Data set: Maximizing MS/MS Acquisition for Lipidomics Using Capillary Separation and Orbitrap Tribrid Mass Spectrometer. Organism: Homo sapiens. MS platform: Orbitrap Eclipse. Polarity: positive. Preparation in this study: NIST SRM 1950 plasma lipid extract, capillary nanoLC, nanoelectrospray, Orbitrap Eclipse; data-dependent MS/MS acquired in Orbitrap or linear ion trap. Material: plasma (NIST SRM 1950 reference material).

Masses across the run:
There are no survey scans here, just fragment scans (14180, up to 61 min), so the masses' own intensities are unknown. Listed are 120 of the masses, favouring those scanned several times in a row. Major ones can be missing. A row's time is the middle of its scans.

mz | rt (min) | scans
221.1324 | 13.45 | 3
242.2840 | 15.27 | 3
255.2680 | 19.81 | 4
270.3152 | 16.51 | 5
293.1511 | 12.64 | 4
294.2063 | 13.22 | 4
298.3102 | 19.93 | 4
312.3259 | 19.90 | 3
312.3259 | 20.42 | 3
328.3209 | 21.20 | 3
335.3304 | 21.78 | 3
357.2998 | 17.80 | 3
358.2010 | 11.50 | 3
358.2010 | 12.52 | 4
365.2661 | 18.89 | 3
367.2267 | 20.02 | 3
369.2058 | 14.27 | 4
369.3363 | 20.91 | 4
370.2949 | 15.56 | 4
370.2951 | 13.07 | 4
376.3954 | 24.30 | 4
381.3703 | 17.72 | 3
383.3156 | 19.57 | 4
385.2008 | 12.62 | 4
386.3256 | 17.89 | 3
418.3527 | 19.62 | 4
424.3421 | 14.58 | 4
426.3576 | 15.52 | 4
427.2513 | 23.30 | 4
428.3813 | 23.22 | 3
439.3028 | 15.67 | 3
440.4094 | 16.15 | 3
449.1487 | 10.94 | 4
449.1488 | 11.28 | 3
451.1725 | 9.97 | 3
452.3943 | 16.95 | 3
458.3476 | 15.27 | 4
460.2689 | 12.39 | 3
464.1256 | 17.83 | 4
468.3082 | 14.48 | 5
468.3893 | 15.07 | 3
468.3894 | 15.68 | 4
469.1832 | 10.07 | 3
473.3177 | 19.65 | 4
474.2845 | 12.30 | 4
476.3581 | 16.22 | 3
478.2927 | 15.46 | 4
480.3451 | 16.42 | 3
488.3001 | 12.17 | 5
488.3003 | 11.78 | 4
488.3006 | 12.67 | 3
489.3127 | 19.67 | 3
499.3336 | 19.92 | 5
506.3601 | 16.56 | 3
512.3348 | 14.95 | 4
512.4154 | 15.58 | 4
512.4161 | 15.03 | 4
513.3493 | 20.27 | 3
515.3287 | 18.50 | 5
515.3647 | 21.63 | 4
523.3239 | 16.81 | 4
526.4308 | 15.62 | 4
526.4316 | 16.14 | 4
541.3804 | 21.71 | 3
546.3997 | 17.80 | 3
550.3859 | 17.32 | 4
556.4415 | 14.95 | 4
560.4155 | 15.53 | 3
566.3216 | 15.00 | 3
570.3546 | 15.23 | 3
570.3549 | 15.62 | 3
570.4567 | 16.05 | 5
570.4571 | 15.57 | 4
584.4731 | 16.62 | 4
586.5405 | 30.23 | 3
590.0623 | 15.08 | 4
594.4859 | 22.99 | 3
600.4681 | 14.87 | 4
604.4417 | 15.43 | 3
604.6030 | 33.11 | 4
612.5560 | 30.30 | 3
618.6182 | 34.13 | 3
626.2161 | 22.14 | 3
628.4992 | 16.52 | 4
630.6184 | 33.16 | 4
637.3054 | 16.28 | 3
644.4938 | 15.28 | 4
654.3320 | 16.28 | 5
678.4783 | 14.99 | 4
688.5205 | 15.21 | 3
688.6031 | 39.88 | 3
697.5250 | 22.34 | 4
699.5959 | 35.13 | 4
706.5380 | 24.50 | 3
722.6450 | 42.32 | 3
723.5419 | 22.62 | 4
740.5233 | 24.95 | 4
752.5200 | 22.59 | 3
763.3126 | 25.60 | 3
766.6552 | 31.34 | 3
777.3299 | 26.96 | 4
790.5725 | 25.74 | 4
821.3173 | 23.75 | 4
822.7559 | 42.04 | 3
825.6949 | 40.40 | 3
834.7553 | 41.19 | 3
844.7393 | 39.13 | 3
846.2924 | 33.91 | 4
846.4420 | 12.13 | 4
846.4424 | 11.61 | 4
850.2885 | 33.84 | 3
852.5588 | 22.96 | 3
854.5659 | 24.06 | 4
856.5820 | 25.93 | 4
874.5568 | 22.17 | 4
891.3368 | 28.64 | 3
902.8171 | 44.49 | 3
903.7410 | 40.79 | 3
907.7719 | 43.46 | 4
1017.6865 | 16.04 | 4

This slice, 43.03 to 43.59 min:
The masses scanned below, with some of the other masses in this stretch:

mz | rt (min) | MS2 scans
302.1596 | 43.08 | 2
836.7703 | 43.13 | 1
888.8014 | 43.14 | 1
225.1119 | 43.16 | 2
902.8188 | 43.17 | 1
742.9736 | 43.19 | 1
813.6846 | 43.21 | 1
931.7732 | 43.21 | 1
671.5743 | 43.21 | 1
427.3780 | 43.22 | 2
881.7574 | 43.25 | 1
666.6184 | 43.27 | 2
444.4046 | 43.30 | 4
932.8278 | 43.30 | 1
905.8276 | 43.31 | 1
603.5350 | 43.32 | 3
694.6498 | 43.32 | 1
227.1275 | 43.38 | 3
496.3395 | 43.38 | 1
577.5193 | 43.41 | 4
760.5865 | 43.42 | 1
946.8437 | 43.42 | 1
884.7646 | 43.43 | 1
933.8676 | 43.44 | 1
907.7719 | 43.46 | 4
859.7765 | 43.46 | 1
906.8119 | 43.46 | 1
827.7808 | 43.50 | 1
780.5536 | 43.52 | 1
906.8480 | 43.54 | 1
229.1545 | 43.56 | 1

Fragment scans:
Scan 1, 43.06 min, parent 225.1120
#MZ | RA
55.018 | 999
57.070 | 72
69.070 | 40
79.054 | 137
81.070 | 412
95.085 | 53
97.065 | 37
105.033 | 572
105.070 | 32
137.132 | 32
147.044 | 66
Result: Ion formula C12H17O4+; adduct and structure open.
Peaks: 147.044 C9H7O2+; 105.033 C7H5O+; 95.085 C7H11+; 81.070 C6H9+; 79.054 C6H7+; 69.070 C5H9+; 57.070 C4H9+; 55.018 C3H3O+

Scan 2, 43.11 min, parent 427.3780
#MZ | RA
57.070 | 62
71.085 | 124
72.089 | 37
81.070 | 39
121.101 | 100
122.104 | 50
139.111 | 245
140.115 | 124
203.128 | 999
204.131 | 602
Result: C26H51O4+; most likely C26H50O4 as [M+H]+. No structure assigned.
Peaks: 203.128 C10H19O4+; 139.111 C9H15O+; 121.101 C9H13+; 71.085 C5H11+; 57.070 C4H9+

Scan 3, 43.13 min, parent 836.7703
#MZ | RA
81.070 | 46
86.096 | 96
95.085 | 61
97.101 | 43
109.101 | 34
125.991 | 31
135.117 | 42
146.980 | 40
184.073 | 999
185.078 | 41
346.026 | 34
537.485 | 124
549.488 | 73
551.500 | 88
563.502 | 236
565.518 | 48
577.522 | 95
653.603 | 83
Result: triacylglycerol; TG 49:1; C52H98O6; [M+NH4]+.
Peaks: 565.518 C36H69O4+; 563.502 C36H67O4+; 549.488 C35H65O4+; 537.485 C34H65O4+; 135.117 C10H15+; 97.101 C7H13+; 95.085 C7H11+; 81.070 C6H9+

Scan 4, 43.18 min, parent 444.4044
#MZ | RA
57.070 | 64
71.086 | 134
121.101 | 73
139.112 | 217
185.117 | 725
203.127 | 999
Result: Ion formula C26H54NO4+; adduct and structure open.
Peaks: 203.127 C10H19O4+; 185.117 C10H17O3+; 139.112 C9H15O+; 121.101 C9H13+; 71.086 C5H11+; 57.070 C4H9+

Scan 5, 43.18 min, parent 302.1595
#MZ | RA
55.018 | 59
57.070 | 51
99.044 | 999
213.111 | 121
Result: C14H24NO6+; most likely C14H20O6 as [M+NH4]+. No structure assigned.
Peaks: 213.111 C11H17O4+ (C3H7NO2 lost); 99.044 C5H7O2+; 57.070 C4H9+; 55.018 C3H3O+

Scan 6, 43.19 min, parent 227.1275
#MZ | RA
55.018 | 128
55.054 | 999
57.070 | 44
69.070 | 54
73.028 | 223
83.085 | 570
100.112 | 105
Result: C12H19O4+; most likely C12H18O4 as [M+H]+. No structure assigned.
Possible structures for C12H18O4 [M+H]+ (probability): 1,6-Bis(acryloyloxy)hexane, C=CC(=O)OCCCCCCOC(=O)C=C 48%; (3-methyl-5-prop-2-enoyloxypentyl) prop-2-enoate, C=CC(=O)OCCC(C)CCOC(=O)C=C 7%; 2-prop-2-enoyloxyhexyl prop-2-enoate, C=CC(=O)OCC(CCCC)OC(=O)C=C 4%; 5-prop-2-enoyloxyhexyl prop-2-enoate, C=CC(=O)OCCCCC(C)OC(=O)C=C 4%; not listed 37%
Peaks: 83.085 C6H11+; 73.028 C3H5O2+; 69.070 C5H9+; 57.070 C4H9+; 55.054 C4H7+; 55.018 C3H3O+

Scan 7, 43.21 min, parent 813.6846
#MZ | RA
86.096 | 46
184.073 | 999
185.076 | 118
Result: Level 3: SM 42:2;O2 | C47H93N2O6P | [M+H]+.
Peaks: 184.073 C5H15NO4P+; 86.096 C5H12N+

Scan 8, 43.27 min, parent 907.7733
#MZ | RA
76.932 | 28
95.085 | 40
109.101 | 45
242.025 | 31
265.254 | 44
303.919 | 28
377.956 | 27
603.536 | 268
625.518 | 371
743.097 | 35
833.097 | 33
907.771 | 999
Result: C57H104NaO6+; most likely C57H104O6 as [M+Na]+. No structure assigned.
Peaks: 907.771 precursor; 625.518 C41H69O4+; 109.101 C8H13+; 95.085 C7H11+

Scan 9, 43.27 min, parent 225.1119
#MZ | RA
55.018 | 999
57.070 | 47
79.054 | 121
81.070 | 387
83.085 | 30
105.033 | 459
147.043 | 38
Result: Ion formula C12H17O4+; adduct and structure open.
Peaks: 105.033 C7H5O+; 81.070 C6H9+; 79.054 C6H7+; 57.070 C4H9+; 55.018 C3H3O+

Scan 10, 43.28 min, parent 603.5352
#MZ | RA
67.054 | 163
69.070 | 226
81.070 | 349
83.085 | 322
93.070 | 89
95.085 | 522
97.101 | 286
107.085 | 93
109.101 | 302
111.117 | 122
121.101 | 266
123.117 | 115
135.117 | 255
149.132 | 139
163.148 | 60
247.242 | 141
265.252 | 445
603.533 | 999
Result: Ion formula C39H71O4+; adduct and structure open. Likely class: Glycerolipids.
Peaks: 603.533 precursor; 265.252 C18H33O+; 247.242 C18H31+; 163.148 C12H19+; 149.132 C11H17+; 135.117 C10H15+; 123.117 C9H15+; 121.101 C9H13+; 111.117 C8H15+; 109.101 C8H13+; 107.085 C8H11+; 97.101 C7H13+; 95.085 C7H11+; 93.070 C7H9+; 83.085 C6H11+; 81.070 C6H9+; 69.070 C5H9+; 67.054 C5H7+

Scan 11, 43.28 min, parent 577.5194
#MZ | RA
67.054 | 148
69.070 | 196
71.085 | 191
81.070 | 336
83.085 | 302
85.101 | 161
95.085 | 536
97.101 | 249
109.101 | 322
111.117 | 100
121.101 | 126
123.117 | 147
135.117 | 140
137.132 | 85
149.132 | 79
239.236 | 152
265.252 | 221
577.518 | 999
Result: Ion formula C37H69O4+; adduct and structure open.
Peaks: 577.518 precursor; 265.252 C18H33O+; 239.236 C16H31O+; 149.132 C11H17+; 137.132 C10H17+; 135.117 C10H15+; 123.117 C9H15+; 121.101 C9H13+; 111.117 C8H15+; 109.101 C8H13+; 97.101 C7H13+; 95.085 C7H11+; 85.101 C6H13+; 83.085 C6H11+; 81.070 C6H9+; 71.085 C5H11+; 69.070 C5H9+; 67.054 C5H7+

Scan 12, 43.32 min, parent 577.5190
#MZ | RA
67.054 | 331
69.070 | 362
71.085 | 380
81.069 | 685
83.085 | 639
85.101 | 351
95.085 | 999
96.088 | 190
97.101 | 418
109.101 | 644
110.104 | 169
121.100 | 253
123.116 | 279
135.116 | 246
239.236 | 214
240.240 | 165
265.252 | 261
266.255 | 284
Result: Ion formula C37H69O4+; adduct and structure open.
Peaks: 265.252 C18H33O+; 239.236 C16H31O+; 135.116 C10H15+; 123.116 C9H15+; 121.100 C9H13+; 109.101 C8H13+; 97.101 C7H13+; 95.085 C7H11+; 85.101 C6H13+; 83.085 C6H11+; 81.069 C6H9+; 71.085 C5H11+; 69.070 C5H9+; 67.054 C5H7+

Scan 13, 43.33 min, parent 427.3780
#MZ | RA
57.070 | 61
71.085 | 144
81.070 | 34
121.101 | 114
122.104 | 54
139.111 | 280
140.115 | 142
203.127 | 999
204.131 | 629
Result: C26H51O4+; most likely C26H50O4 as [M+H]+. No structure assigned. Likely class: Fatty Acyls.
Peaks: 203.127 C10H19O4+; 139.111 C9H15O+; 121.101 C9H13+; 71.085 C5H11+; 57.070 C4H9+

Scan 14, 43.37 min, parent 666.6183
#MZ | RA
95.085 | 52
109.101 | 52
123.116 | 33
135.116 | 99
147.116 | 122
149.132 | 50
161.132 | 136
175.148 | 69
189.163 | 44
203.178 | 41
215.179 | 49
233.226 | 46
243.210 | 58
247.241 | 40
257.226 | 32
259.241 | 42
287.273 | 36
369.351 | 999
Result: [M+NH4]+ of CE 18:2, C45H76O2 (rule-based lipid annotation).
Peaks: 369.351 C27H45+; 259.241 C19H31+; 243.210 C18H27+; 233.226 C17H29+; 215.179 C16H23+; 203.178 C15H23+; 189.163 C14H21+; 175.148 C13H19+; 161.132 C12H17+; 149.132 C11H17+; 147.116 C11H15+; 135.116 C10H15+; 109.101 C8H13+; 95.085 C7H11+

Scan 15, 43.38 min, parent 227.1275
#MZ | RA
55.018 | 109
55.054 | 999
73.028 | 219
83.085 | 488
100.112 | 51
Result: C12H19O4+; most likely C12H18O4 as [M+H]+. No structure assigned.
Possible structures for C12H18O4 [M+H]+ (probability): 1,6-Bis(acryloyloxy)hexane, C=CC(=O)OCCCCCCOC(=O)C=C 49%; (3-methyl-5-prop-2-enoyloxypentyl) prop-2-enoate, C=CC(=O)OCCC(C)CCOC(=O)C=C 7%; 2-prop-2-enoyloxyhexyl prop-2-enoate, C=CC(=O)OCC(CCCC)OC(=O)C=C 4%; 5-prop-2-enoyloxyhexyl prop-2-enoate, C=CC(=O)OCCCCC(C)OC(=O)C=C 4%; not listed 36%
Peaks: 83.085 C6H11+; 73.028 C3H5O2+; 55.054 C4H7+; 55.018 C3H3O+

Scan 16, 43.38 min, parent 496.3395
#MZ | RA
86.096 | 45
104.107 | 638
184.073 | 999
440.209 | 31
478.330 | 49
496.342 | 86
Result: Level 3: LPC 16:0 | C24H50NO7P | [M+H]+.
Peaks: 496.342 precursor; 184.073 C5H15NO4P+; 104.107 C5H14NO+; 86.096 C5H12N+

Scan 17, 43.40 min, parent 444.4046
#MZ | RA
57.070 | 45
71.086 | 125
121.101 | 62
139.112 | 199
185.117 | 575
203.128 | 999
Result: Ion formula C26H54NO4+; adduct and structure open.
Peaks: 203.128 C10H19O4+; 185.117 C10H17O3+; 139.112 C9H15O+; 121.101 C9H13+; 71.086 C5H11+; 57.070 C4H9+

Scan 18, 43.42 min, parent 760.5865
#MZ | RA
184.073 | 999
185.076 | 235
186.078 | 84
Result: Level 3: PC 34:1 | C42H82NO8P | [M+H]+.
Peaks: 184.073 C5H15NO4P+

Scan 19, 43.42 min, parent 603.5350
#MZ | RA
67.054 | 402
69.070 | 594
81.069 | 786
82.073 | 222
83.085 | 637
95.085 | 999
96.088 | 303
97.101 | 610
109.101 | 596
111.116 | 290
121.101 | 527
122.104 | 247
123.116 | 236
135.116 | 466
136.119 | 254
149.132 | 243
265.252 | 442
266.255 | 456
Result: Ion formula C39H71O4+; adduct and structure open. Likely class: Glycerolipids.
Peaks: 265.252 C18H33O+; 149.132 C11H17+; 135.116 C10H15+; 123.116 C9H15+; 121.101 C9H13+; 111.116 C8H15+; 109.101 C8H13+; 97.101 C7H13+; 95.085 C7H11+; 83.085 C6H11+; 81.069 C6H9+; 69.070 C5H9+; 67.054 C5H7+

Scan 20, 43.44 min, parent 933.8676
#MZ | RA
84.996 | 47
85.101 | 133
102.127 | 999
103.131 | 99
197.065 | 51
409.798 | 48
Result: Tentative composition C59H114NO6+. The selected precursor is its M+1 isotope peak.

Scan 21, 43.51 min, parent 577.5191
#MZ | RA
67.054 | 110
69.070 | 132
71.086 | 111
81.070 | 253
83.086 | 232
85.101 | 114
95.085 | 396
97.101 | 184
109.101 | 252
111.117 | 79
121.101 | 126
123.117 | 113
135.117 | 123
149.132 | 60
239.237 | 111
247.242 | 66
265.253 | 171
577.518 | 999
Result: Ion formula C37H69O4+; adduct and structure open.
Peaks: 577.518 precursor; 265.253 C18H33O+; 247.242 C18H31+; 239.237 C16H31O+; 149.132 C11H17+; 135.117 C10H15+; 123.117 C9H15+; 121.101 C9H13+; 111.117 C8H15+; 109.101 C8H13+; 97.101 C7H13+; 95.085 C7H11+; 85.101 C6H13+; 83.086 C6H11+; 81.070 C6H9+; 71.086 C5H11+; 69.070 C5H9+; 67.054 C5H7+

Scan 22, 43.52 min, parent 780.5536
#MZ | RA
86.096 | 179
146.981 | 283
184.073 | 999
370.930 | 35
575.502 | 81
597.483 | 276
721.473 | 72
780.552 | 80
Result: Ion formula C42H80NNaO8P+; adduct and structure open.
Peaks: 780.552 precursor; 575.502 C37H67O4+; 146.981 C2H5NaO4P+; 86.096 C5H12N+

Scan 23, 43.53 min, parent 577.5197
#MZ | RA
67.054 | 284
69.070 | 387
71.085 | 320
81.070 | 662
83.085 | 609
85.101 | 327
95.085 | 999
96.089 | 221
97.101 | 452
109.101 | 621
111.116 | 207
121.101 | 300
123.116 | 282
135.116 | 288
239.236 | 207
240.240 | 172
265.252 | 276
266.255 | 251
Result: Ion formula C37H69O4+; adduct and structure open. Likely class: Glycerolipids.
Peaks: 265.252 C18H33O+; 239.236 C16H31O+; 135.116 C10H15+; 123.116 C9H15+; 121.101 C9H13+; 111.116 C8H15+; 109.101 C8H13+; 97.101 C7H13+; 95.085 C7H11+; 85.101 C6H13+; 83.085 C6H11+; 81.070 C6H9+; 71.085 C5H11+; 69.070 C5H9+; 67.054 C5H7+

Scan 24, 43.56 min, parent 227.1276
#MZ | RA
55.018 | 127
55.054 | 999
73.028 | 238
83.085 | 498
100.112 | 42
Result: C12H19O4+; most likely C12H18O4 as [M+H]+. No structure assigned.
Possible structures for C12H18O4 [M+H]+ (probability): 1,6-Bis(acryloyloxy)hexane, C=CC(=O)OCCCCCCOC(=O)C=C 49%; (3-methyl-5-prop-2-enoyloxypentyl) prop-2-enoate, C=CC(=O)OCCC(C)CCOC(=O)C=C 7%; 2-prop-2-enoyloxyhexyl prop-2-enoate, C=CC(=O)OCC(CCCC)OC(=O)C=C 4%; 5-prop-2-enoyloxyhexyl prop-2-enoate, C=CC(=O)OCCCCC(C)OC(=O)C=C 4%; not listed 36%
Peaks: 83.085 C6H11+; 73.028 C3H5O2+; 55.054 C4H7+; 55.018 C3H3O+

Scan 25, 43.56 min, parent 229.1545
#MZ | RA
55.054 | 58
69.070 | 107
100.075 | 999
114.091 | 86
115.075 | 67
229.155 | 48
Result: Tentative composition C11H21N2O3+.
Peaks: 229.155 precursor; 115.075 C6H11O2+; 114.091 C6H12NO+; 100.075 C5H10NO+; 69.070 C5H9+; 55.054 C4H7+

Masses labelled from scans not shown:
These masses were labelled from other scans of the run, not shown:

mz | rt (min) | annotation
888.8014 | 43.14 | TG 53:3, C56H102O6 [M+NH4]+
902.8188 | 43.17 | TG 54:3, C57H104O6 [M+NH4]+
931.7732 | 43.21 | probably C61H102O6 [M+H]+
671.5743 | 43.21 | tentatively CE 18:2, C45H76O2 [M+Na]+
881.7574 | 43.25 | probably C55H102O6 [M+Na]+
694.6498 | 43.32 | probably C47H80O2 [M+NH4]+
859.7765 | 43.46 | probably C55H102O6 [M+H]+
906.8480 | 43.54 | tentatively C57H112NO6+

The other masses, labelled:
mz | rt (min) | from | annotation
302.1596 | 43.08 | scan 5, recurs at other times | probably C14H20O6 [M+NH4]+ (perhaps background, or a peak's tail)
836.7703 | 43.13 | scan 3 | TG 49:1, C52H98O6 [M+NH4]+
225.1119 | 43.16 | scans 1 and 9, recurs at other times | C12H17O4+ (perhaps background, or a peak's tail)
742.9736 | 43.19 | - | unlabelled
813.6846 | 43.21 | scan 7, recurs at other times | SM 42:2;O2, C47H93N2O6P [M+H]+ (perhaps background, or a peak's tail)
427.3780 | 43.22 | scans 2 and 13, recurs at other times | probably C26H50O4 [M+H]+ (perhaps background, or a peak's tail)
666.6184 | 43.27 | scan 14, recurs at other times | CE 18:2, C45H76O2 [M+NH4]+ (perhaps background, or a peak's tail)
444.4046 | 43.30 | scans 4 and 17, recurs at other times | C26H54NO4+ (perhaps background, or a peak's tail)
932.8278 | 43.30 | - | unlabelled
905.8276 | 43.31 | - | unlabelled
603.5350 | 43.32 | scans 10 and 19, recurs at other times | C39H71O4+ (perhaps background, or a peak's tail)
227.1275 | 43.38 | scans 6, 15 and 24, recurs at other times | probably C12H18O4 [M+H]+ (perhaps background, or a peak's tail)
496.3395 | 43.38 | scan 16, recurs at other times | LPC 16:0, C24H50NO7P [M+H]+ (perhaps background, or a peak's tail)
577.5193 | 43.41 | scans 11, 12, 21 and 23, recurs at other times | C37H69O4+ (perhaps background, or a peak's tail)
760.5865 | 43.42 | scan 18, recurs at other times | PC 34:1, C42H82NO8P [M+H]+ (perhaps background, or a peak's tail)
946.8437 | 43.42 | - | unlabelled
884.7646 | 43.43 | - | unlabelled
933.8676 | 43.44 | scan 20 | perhaps an isotope peak of C59H114NO6+
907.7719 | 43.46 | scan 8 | probably C57H104O6 [M+Na]+
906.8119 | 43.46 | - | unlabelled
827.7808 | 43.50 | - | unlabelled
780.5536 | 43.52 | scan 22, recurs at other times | C42H80NNaO8P+ (perhaps background, or a peak's tail)
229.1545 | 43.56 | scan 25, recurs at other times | tentatively C11H21N2O3+ (perhaps background, or a peak's tail)